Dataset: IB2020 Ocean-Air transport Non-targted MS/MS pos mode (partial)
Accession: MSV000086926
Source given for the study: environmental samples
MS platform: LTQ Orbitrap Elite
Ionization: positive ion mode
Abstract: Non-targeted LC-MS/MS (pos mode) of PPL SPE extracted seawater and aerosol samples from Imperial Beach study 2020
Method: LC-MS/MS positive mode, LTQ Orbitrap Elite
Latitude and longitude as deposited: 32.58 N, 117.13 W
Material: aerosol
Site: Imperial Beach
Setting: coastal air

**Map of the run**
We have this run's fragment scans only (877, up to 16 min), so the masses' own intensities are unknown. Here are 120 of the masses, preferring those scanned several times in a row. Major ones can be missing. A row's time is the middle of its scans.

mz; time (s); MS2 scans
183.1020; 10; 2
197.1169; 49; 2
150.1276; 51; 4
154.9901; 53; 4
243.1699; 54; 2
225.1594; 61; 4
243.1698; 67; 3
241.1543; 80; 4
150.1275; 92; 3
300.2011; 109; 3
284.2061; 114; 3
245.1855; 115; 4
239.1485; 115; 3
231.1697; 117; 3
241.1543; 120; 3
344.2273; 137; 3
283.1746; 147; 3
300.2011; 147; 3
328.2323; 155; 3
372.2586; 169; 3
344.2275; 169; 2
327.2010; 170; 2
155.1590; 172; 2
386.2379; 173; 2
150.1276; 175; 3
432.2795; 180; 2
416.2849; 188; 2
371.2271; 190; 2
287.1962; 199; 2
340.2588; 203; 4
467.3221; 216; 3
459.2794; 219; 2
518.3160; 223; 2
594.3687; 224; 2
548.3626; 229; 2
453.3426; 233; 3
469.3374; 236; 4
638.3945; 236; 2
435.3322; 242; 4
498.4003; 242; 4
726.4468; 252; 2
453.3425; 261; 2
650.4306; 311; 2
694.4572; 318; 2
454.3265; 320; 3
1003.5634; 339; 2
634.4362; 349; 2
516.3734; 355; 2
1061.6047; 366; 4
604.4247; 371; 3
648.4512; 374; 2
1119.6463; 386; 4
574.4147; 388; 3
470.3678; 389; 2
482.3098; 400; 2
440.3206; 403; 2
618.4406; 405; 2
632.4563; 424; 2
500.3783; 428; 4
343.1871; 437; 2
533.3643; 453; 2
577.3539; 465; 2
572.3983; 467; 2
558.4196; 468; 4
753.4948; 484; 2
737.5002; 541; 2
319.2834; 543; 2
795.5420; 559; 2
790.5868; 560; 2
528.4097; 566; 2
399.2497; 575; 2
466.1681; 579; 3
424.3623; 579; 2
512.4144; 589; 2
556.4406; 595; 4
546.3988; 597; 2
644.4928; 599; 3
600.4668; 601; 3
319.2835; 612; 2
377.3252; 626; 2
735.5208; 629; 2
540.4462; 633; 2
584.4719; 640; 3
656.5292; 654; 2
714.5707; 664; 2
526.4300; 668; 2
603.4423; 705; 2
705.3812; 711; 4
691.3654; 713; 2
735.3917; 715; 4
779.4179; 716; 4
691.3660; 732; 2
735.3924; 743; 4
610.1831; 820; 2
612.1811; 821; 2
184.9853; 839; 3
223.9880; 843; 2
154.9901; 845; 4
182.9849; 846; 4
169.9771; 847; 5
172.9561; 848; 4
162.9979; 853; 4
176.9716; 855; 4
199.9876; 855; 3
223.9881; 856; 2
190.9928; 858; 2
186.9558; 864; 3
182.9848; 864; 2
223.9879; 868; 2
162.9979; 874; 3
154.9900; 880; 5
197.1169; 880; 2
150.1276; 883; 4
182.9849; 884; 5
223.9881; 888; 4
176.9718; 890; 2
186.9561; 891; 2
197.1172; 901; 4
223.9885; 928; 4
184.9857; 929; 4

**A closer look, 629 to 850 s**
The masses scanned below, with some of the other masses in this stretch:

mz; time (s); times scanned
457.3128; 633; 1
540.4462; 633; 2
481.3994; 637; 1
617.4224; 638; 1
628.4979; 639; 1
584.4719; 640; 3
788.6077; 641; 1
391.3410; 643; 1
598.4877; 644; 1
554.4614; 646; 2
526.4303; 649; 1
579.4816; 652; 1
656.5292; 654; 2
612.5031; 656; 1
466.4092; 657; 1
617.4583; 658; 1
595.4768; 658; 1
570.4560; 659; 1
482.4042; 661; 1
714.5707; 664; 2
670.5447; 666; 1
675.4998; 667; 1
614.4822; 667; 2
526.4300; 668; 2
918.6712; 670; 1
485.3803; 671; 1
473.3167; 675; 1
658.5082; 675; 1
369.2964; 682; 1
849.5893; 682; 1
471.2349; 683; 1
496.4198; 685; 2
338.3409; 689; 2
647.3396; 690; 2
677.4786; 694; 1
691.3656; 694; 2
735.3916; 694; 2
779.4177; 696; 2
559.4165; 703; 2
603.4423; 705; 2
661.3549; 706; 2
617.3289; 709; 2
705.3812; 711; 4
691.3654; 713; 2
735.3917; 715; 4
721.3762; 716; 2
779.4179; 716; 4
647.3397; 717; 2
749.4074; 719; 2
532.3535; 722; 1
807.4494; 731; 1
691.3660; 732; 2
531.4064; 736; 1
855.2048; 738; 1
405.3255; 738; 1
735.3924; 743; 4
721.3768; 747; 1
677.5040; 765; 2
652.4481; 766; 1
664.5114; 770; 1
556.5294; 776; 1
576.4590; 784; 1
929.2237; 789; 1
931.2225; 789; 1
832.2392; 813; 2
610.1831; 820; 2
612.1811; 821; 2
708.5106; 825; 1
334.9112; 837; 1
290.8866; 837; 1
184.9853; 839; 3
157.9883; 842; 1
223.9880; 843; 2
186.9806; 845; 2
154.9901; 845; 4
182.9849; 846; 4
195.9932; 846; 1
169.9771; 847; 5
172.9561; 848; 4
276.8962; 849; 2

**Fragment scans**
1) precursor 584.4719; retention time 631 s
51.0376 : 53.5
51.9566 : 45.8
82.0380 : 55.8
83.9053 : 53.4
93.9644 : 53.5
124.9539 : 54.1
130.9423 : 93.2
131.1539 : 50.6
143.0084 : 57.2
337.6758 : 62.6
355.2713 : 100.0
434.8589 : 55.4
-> The ion is C30H66NO9+. A better scan would help confirm this.

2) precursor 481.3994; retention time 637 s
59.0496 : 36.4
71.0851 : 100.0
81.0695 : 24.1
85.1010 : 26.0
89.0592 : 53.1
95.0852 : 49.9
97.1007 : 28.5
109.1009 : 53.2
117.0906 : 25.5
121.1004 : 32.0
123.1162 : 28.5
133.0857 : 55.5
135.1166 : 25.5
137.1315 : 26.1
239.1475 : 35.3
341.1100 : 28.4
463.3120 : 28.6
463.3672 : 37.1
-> Small ions: 137.1315 C10H17+, 135.1166 C10H15+, 133.0857 C6H13O3+, 123.1162 C9H15+, 121.1004 C9H13+, 117.0906 C6H13O2+, 109.1009 C8H13+, 97.1007 C7H13+, 95.0852 C7H11+, 89.0592 C4H9O2+, 85.1010 C6H13+, 81.0695 C6H9+, 71.0851 C5H11+.

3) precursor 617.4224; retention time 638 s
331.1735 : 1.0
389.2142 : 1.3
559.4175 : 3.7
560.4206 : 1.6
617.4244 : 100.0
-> Tentative composition C31H62NaO10+. Confidence 0.56.
Assigned peaks:
- 331.1735: C16H27O7+
- 389.2142: C17H34NaO8+
- 617.4244: precursor

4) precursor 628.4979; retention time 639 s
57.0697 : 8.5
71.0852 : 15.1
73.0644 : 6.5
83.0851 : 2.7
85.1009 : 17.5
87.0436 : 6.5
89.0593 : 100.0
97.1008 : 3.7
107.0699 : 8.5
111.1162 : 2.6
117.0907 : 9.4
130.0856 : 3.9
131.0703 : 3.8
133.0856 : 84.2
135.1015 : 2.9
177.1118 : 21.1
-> C32H70NO10+; most likely C32H66O10 as [M+NH4]+. No structure assigned. Confidence 0.97. Class: Organooxygen compounds.
Assigned peaks:
- 57.0697: C4H9+
- 71.0852: C5H11+
- 73.0644: C4H9O+
- 85.1009: C6H13+
- 87.0436: C4H7O2+
- 89.0593: C4H9O2+
- 107.0699: C4H11O3+
- 117.0907: C6H13O2+
- 133.0856: C6H13O3+
- 177.1118: C8H17O4+

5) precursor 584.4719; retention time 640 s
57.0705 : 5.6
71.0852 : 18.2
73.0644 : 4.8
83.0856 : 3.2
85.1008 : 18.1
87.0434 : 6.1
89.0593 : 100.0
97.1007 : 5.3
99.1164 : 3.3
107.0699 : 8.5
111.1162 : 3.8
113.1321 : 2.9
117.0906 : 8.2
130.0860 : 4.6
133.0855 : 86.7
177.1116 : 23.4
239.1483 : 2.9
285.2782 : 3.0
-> Tentatively CCCCCCCCCCCCCCOCCOCCOCCOCCOCCOCCOCCOCCO or a related isomer (C30H62O9, [M+NH4]+). Confidence 0.56. Class: Organooxygen compounds.
Assigned peaks:
- 57.0705: C4H9+
- 71.0852: C5H11+
- 73.0644: C4H9O+
- 85.1008: C6H13+
- 87.0434: C4H7O2+
- 89.0593: C4H9O2+
- 97.1007: C7H13+
- 107.0699: C4H11O3+
- 117.0906: C6H13O2+
- 133.0855: C6H13O3+
- 177.1116: C8H17O4+

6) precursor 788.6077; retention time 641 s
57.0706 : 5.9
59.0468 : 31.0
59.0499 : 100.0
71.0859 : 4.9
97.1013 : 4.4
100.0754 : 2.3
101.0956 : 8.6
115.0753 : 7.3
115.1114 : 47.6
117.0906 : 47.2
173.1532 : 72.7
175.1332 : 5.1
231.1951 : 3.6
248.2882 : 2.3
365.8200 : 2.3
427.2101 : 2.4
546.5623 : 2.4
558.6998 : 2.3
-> C40H86NO13+; most likely C40H82O13 as [M+NH4]+. No structure assigned. Confidence 0.80. Class: Organooxygen compounds.
Possible structures for C40H82O13 [M+NH4]+ (probability):
- CCCCOCC(C)OCC(C)OCC(C)OCC(C)OCC(C)OCC(C)OCC(C)OCC(C)OCC(C)OCC(C)OCC(C)OCC(C)O, p=0.34
- CCCCOC(C)COC(C)COC(C)COC(C)COC(C)COC(C)COC(C)COC(C)COC(C)COC(C)COC(C)COC(C)CO, p=0.30
- something else, p=0.36
Assigned peaks:
- 57.0706: C4H9+
- 59.0499: C3H7O+
- 71.0859: C5H11+
- 97.1013: C7H13+
- 101.0956: C6H13O+
- 115.0753: C6H11O2+
- 115.1114: C7H15O+
- 117.0906: C6H13O2+
- 173.1532: C10H21O2+
- 175.1332: C9H19O3+

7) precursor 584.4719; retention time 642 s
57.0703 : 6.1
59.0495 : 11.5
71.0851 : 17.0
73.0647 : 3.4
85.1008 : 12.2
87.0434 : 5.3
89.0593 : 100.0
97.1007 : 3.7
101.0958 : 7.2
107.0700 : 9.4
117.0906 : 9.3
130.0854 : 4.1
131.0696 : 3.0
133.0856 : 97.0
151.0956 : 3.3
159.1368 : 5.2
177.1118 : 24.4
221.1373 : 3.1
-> Tentatively CCCCCCCCCCCCCCOCCOCCOCCOCCOCCOCCOCCOCCO or a related isomer (C30H62O9, [M+NH4]+). Confidence 0.52. Class: Organooxygen compounds.
Possible structures for C30H62O9 [M+NH4]+ (probability):
- CCCCCCCCCCCCCCOCCOCCOCCOCCOCCOCCOCCOCCO, p=0.42
- something else, p=0.58
Assigned peaks:
- 57.0703: C4H9+
- 59.0495: C3H7O+
- 71.0851: C5H11+
- 85.1008: C6H13+
- 87.0434: C4H7O2+
- 89.0593: C4H9O2+
- 101.0958: C6H13O+
- 107.0700: C4H11O3+
- 117.0906: C6H13O2+
- 133.0856: C6H13O3+
- 159.1368: C9H19O2+
- 177.1118: C8H17O4+

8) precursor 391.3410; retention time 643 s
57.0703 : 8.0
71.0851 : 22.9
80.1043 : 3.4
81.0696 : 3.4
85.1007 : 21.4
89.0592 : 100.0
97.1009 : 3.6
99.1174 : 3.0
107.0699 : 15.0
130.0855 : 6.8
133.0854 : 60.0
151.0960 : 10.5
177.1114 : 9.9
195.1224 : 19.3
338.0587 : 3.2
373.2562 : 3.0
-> Tentatively 2-[2-[2-(2-tetradecoxyethoxy)ethoxy]ethoxy]ethanol, CCCCCCCCCCCCCCOCCOCCOCCOCCO or a related isomer (C22H46O5, [M+H]+). Confidence 0.64. Class: Organooxygen compounds.
Assigned peaks:
- 57.0703: C4H9+
- 71.0851: C5H11+
- 85.1007: C6H13+
- 107.0699: C4H11O3+
- 151.0960: C6H15O4+
- 195.1224: C8H19O5+

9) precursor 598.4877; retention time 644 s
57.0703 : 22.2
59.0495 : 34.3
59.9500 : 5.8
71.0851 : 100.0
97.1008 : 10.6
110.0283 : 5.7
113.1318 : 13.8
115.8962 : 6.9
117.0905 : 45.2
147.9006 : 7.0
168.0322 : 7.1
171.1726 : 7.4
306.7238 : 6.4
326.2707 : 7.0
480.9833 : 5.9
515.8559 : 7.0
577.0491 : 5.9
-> C31H68NO9+; most likely C31H64O9 as [M+NH4]+. No structure assigned. Confidence 0.87. Class: Organooxygen compounds.
Assigned peaks:
- 57.0703: C4H9+
- 59.0495: C3H7O+
- 71.0851: C5H11+
- 97.1008: C7H13+
- 113.1318: C8H17+
- 117.0905: C6H13O2+

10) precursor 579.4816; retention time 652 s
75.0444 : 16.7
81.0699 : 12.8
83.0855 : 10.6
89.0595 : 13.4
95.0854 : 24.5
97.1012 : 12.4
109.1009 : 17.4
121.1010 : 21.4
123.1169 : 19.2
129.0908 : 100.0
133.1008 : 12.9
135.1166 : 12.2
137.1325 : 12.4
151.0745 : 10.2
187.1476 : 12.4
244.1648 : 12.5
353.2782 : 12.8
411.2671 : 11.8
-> Candidate ion formulas, none certain: C32H67O8+, score 0.57. If right, neutral C32H66O8, [M+H]+. Assuming C32H67O8+: peaks explained: 187.1476 C14H19+, 151.0745 C9H11O2+, 137.1325 C10H17+, 135.1166 C10H15+, 133.1008 C10H13+, 129.0908 C7H13O2+, 123.1169 C9H15+, 121.1010 C9H13+, 109.1009 C8H13+, 97.1012 C7H13+, 95.0854 C7H11+, 83.0855 C6H11+, 81.0699 C6H9+, 75.0444 C3H7O2+.

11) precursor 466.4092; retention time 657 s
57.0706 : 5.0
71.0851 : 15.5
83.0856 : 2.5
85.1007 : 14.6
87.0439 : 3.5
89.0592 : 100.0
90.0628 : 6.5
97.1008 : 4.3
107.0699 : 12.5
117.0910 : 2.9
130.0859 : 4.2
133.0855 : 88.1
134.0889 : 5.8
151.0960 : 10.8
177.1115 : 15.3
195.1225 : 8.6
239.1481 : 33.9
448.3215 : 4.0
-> Tentatively CCCCCCCCCCCCCCCOCCOCCOCCOCCOCCO or a related isomer (C25H52O6, [M+NH4]+). Confidence 0.52. Class: Organooxygen compounds.
Assigned peaks:
- 57.0706: C4H9+
- 71.0851: C5H11+
- 85.1007: C6H13+
- 97.1008: C7H13+
- 107.0699: C4H11O3+
- 151.0960: C6H15O4+
- 195.1225: C8H19O5+
- 239.1481: C10H23O6+

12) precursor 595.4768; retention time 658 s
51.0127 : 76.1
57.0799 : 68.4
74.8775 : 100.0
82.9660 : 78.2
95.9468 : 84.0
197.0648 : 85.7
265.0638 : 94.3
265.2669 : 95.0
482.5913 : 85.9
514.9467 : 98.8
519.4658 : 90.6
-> Tentative composition C32H67O9+. A better scan would help confirm this.

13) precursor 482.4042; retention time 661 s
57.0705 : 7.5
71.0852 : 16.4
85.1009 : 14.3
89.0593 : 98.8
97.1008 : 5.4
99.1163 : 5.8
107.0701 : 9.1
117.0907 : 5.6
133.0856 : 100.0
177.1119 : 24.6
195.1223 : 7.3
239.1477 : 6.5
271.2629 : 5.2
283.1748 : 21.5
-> C25H56NO7+; most likely C25H52O7 as [M+NH4]+. No structure assigned. Confidence 0.88. Class: Organooxygen compounds.
Possible structures for C25H52O7 [M+NH4]+ (probability):
- CCCCCCCCCCCCCOCCOCCOCCOCCOCCOCCO, p=0.27
- CCCCCCCCCCCC(C)OCCOCCOCCOCCOCCOCCO (in silico), p=0.08
- something else, p=0.65
Assigned peaks:
- 57.0705: C4H9+
- 71.0852: C5H11+
- 85.1009: C6H13+
- 97.1008: C7H13+
- 99.1163: C7H15+
- 107.0701: C4H11O3+
- 117.0907: C6H13O2+
- 195.1223: C8H19O5+
- 239.1477: C10H23O6+
- 283.1748: C12H27O7+

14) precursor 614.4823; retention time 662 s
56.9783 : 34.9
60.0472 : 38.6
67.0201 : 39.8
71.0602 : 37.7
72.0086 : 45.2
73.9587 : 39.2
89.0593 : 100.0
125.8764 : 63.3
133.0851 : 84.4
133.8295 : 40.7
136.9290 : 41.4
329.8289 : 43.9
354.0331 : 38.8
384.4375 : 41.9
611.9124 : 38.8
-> Tentative composition C31H68NO10+.

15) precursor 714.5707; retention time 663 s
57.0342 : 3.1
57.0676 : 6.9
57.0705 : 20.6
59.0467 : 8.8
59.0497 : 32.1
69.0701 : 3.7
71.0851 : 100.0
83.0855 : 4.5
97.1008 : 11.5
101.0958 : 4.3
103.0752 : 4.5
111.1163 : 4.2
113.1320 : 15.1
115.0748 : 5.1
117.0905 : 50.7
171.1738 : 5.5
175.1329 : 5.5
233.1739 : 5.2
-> Tentative composition C37H80NO11+. Confidence 0.68.
Assigned peaks:
- 57.0705: C4H9+
- 59.0497: C3H7O+
- 71.0851: C5H11+
- 83.0855: C6H11+
- 97.1008: C7H13+
- 101.0958: C6H13O+
- 103.0752: C5H11O2+
- 111.1163: C8H15+
- 113.1320: C8H17+
- 115.0748: C6H11O2+
- 117.0905: C6H13O2+
- 171.1738: C11H23O+
- 175.1329: C9H19O3+
- 233.1739: C12H25O4+

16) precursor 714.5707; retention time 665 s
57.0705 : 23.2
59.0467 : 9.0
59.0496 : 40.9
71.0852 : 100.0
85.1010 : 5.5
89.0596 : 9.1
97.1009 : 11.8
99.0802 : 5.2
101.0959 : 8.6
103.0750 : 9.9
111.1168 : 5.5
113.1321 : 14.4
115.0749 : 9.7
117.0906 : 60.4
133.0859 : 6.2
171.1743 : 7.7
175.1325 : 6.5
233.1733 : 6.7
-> Tentative composition C37H80NO11+. Confidence 0.68.
Assigned peaks:
- 57.0705: C4H9+
- 59.0496: C3H7O+
- 71.0852: C5H11+
- 85.1010: C6H13+
- 97.1009: C7H13+
- 99.0802: C6H11O+
- 101.0959: C6H13O+
- 103.0750: C5H11O2+
- 111.1168: C8H15+
- 113.1321: C8H17+
- 115.0749: C6H11O2+
- 117.0906: C6H13O2+
- 171.1743: C11H23O+
- 175.1325: C9H19O3+
- 233.1733: C12H25O4+

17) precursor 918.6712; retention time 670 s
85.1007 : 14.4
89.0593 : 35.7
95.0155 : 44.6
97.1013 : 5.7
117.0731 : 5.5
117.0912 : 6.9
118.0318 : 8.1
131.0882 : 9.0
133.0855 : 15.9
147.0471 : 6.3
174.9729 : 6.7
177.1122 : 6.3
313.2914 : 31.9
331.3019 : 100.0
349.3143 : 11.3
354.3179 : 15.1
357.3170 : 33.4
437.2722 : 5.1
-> Tentative composition C46H96NO16+. The call may need more than this one scan.

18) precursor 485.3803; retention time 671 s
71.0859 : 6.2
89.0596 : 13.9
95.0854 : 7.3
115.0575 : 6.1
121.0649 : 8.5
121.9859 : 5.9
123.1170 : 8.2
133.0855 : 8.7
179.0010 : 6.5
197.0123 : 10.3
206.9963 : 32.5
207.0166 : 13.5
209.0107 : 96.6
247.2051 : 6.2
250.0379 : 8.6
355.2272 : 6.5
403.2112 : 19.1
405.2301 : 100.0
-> Small ions: 133.0855 C6H13O3+, 95.0854 C7H11+, 89.0596 C4H9O2+.

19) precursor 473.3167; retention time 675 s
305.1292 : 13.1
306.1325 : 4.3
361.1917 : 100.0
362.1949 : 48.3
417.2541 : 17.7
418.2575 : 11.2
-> C29H46O3P+; most likely C29H45O3P as [M+H]+. No structure assigned. Confidence 0.75. Class: Benzene and substituted derivatives.
Assigned peaks:
- 305.1292: C17H22O3P+
- 361.1917: C21H30O3P+
- 417.2541: C25H38O3P+

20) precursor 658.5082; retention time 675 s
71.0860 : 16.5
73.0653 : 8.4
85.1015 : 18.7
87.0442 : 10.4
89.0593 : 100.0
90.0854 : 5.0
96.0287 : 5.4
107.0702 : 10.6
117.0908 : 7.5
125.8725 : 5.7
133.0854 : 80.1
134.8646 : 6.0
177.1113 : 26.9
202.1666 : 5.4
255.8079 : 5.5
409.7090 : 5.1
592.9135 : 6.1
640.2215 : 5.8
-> C33H72NO11+; most likely C33H68O11 as [M+NH4]+. No structure assigned. Confidence 0.74. Class: Organooxygen compounds.
Possible structures for C33H68O11 [M+NH4]+ (probability):
- C13-Alcohol-10-ethoxylate, CCCCCCCCCCCCCOCCOCCOCCOCCOCCOCCOCCOCCOCCOCCO, p=0.11
- CCCCCCCCCCCC(C)OCCOCCOCCOCCOCCOCCOCCOCCOCCOCCO, p=0.11
- CC(C)CCCCCCCCCCOCCOCCOCCOCCOCCOCCOCCOCCOCCOCCO, p=0.05
- something else, p=0.73
Assigned peaks:
- 71.0860: C5H11+
- 73.0653: C4H9O+
- 85.1015: C6H13+
- 87.0442: C4H7O2+
- 89.0593: C4H9O2+
- 107.0702: C4H11O3+
- 117.0908: C6H13O2+
- 133.0854: C6H13O3+
- 177.1113: C8H17O4+

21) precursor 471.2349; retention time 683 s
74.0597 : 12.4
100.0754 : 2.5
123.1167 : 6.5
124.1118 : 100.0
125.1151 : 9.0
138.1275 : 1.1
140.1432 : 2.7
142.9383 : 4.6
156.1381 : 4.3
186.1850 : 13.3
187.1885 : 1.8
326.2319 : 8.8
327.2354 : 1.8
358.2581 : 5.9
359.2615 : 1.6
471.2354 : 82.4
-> Small ions: 124.1118 C8H14N+, 123.1167 C9H15+, 74.0597 C3H8NO+.

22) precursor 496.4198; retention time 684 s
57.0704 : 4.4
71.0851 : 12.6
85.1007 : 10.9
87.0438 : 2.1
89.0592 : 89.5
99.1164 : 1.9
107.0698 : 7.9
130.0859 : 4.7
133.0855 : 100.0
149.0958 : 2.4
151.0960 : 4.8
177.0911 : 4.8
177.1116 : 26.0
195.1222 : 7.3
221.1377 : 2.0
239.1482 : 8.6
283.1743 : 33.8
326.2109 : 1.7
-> C26H58NO7+; most likely C26H54O7 as [M+NH4]+. No structure assigned. Confidence 0.90. Class: Organooxygen compounds.
Assigned peaks:
- 57.0704: C4H9+
- 71.0851: C5H11+
- 85.1007: C6H13+
- 107.0698: C4H11O3+
- 151.0960: C6H15O4+
- 177.0911: C11H13O2+
- 195.1222: C8H19O5+
- 239.1482: C10H23O6+
- 283.1743: C12H27O7+

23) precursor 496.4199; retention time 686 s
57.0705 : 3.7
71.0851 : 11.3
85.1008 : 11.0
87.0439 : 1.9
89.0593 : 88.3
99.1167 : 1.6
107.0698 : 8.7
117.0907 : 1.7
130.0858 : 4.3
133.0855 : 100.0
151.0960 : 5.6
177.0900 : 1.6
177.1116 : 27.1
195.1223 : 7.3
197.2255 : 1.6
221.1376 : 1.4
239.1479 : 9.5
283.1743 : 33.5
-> C26H58NO7+; most likely C26H54O7 as [M+NH4]+. No structure assigned. Confidence 0.90. Class: Organooxygen compounds.
Assigned peaks:
- 71.0851: C5H11+
- 85.1008: C6H13+
- 107.0698: C4H11O3+
- 151.0960: C6H15O4+
- 195.1223: C8H19O5+
- 239.1479: C10H23O6+
- 283.1743: C12H27O7+

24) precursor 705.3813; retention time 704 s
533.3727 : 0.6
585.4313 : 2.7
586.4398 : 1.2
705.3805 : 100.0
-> Tentative composition C36H58NaO12+. A better scan would help confirm this.

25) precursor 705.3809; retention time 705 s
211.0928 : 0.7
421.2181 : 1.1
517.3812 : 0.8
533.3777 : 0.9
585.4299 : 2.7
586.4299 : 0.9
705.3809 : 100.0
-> Tentative composition C36H58NaO12+. A better scan would help confirm this.

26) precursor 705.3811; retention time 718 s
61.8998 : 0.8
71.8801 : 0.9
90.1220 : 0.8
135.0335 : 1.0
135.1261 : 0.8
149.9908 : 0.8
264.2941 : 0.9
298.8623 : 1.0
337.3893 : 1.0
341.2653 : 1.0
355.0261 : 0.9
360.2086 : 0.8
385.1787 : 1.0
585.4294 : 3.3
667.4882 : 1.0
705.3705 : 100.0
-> Tentative composition C36H58NaO12+. A better scan would help confirm this.

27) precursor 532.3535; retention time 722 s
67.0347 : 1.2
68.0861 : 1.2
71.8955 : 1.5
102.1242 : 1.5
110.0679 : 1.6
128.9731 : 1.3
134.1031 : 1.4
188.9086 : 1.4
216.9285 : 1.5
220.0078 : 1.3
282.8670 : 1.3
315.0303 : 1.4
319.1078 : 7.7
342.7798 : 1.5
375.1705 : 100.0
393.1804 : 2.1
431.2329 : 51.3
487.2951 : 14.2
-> Candidate ion formulas, none certain: C31H51NO4P+, score 0.28. Mass differences fit C2H7N to 487.2951.

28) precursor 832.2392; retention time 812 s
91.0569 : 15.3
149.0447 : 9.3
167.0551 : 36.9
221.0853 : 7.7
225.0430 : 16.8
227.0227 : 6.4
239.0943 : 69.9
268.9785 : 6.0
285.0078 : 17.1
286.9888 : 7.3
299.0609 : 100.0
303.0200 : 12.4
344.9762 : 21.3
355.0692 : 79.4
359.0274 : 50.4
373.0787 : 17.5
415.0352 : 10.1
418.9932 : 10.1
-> Likely siloxane background ion. Confidence 0.95.

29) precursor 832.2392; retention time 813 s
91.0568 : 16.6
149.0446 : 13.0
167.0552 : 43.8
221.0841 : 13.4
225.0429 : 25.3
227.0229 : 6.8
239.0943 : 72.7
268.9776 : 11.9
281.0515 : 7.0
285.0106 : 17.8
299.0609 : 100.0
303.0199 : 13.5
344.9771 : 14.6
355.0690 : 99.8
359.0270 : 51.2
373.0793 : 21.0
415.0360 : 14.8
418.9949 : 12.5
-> Likely siloxane background ion. Confidence 0.95.

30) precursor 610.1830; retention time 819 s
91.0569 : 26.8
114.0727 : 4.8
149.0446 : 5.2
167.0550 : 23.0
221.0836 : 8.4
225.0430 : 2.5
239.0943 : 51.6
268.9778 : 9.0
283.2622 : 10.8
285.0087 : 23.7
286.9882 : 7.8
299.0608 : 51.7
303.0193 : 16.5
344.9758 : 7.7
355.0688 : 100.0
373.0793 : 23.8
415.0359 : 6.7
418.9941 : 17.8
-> Likely siloxane background ion. Confidence 0.95.

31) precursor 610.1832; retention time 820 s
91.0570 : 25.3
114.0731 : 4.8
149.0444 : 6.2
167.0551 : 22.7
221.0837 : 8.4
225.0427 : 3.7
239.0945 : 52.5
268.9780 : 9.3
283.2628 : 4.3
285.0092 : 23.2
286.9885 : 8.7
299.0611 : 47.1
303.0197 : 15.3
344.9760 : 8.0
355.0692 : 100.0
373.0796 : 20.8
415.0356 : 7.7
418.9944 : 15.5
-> Likely siloxane background ion. Confidence 0.95.

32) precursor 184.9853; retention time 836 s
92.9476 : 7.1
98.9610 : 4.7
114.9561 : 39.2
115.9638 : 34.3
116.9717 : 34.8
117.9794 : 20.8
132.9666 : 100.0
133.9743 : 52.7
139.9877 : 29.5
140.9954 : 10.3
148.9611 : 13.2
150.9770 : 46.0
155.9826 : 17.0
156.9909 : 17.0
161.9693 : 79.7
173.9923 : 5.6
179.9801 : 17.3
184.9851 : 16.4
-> Likely inorganic or metal-containing ion. Confidence 0.80.

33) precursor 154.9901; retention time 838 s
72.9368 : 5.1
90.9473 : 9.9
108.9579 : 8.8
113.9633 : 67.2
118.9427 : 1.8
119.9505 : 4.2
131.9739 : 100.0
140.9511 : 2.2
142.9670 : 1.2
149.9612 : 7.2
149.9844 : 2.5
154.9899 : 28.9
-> Likely inorganic or metal-containing ion. Confidence 0.80.

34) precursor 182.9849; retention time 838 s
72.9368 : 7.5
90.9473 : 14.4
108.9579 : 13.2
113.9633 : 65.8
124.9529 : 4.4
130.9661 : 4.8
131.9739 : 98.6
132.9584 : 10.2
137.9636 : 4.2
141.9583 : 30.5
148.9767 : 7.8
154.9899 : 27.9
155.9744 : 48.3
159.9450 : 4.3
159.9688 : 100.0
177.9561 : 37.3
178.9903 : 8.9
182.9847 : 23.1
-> Likely inorganic or metal-containing ion. Confidence 0.80.

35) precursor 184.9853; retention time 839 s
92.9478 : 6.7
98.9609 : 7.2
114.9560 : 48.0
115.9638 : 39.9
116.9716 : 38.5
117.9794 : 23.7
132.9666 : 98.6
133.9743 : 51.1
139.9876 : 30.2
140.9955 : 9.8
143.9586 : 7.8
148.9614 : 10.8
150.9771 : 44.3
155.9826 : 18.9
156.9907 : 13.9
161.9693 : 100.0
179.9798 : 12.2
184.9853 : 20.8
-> Likely inorganic or metal-containing ion. Confidence 0.80.

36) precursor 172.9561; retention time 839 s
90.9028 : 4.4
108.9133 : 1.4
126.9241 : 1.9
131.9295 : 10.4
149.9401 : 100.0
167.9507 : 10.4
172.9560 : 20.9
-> Likely inorganic or metal-containing ion. Confidence 0.80.

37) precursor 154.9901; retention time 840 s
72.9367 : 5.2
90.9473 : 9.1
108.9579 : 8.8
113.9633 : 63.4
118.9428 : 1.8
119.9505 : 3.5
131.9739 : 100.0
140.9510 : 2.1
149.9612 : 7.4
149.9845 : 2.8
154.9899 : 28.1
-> Likely inorganic or metal-containing ion. Confidence 0.80.

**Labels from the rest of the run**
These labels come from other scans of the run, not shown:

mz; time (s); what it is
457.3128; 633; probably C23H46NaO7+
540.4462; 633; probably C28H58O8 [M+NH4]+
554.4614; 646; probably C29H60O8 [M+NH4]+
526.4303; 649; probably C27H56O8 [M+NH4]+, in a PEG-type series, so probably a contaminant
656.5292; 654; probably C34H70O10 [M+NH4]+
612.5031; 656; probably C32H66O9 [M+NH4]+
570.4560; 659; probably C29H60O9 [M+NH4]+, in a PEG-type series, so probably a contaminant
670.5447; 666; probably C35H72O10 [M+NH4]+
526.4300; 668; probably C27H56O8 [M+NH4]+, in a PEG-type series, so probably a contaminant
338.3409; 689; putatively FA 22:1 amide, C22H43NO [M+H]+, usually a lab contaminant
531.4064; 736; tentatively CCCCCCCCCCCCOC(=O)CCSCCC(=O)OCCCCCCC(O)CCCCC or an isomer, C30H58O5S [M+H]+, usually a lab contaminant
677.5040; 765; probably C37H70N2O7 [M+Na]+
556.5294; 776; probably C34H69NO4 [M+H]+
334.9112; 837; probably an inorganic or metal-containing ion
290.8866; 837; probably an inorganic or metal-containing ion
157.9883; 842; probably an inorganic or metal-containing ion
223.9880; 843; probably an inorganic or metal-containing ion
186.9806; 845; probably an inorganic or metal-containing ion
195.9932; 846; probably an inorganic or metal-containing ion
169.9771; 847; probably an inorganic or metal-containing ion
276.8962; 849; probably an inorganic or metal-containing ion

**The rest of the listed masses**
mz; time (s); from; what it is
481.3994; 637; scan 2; not assigned
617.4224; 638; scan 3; tentatively C31H62NaO10+
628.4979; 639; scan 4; probably C32H66O10 [M+NH4]+
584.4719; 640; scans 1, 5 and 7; tentatively CCCCCCCCCCCCCCOCCOCCOCCOCCOCCOCCOCCOCCO or an isomer, C30H62O9 [M+NH4]+, usually a lab contaminant
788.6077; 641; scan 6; probably C40H82O13 [M+NH4]+
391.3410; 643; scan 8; tentatively 2-[2-[2-(2-tetradecoxyethoxy)ethoxy]ethoxy]ethanol or an isomer, C22H46O5 [M+H]+, usually a lab contaminant
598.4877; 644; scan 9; probably C31H64O9 [M+NH4]+
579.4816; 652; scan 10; not assigned
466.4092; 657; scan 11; tentatively CCCCCCCCCCCCCCCOCCOCCOCCOCCOCCO or an isomer, C25H52O6 [M+NH4]+, usually a lab contaminant
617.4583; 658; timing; probably [M+Na]+ of the molecule that gives 612.5031 (C32H66O9)
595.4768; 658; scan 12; tentatively C32H67O9+
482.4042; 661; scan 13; probably C25H52O7 [M+NH4]+, in a PEG-type series, so probably a contaminant
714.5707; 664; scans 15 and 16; tentatively C37H80NO11+
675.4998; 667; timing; probably [M+Na]+ of the molecule that gives 670.5447 (C35H72O10)
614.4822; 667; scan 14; tentatively C31H68NO10+
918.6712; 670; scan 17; tentatively C46H96NO16+
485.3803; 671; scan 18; not assigned
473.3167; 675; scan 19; probably C29H45O3P [M+H]+
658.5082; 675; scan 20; probably C33H68O11 [M+NH4]+
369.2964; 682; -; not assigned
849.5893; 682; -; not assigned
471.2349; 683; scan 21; not assigned
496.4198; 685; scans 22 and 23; probably C26H54O7 [M+NH4]+
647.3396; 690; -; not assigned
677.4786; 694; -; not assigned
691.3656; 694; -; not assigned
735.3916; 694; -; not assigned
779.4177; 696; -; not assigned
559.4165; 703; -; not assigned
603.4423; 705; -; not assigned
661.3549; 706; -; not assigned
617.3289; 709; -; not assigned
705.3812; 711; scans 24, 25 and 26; tentatively C36H58NaO12+
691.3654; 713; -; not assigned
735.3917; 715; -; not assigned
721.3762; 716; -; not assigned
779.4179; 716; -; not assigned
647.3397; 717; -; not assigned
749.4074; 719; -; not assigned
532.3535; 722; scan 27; not assigned
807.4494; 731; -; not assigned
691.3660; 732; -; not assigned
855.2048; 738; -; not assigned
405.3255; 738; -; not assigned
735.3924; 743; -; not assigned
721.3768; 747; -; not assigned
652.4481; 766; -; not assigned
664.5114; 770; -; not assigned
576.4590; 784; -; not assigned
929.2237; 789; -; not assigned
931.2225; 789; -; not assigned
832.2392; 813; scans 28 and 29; probably a siloxane background ion
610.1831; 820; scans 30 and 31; probably a siloxane background ion
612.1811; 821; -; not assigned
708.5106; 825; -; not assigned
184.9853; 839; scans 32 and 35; probably an inorganic or metal-containing ion
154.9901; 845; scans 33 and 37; probably an inorganic or metal-containing ion
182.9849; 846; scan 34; probably an inorganic or metal-containing ion
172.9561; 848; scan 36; probably an inorganic or metal-containing ion

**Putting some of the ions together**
- At 656 s, 2 masses probably come from one molecule, C32H66O9: 612.5031 [M+NH4]+ and 617.4583 [M+Na]+.
- At 666 s, 2 masses probably come from one molecule, C35H72O10: 670.5447 [M+NH4]+ and 675.4998 [M+Na]+.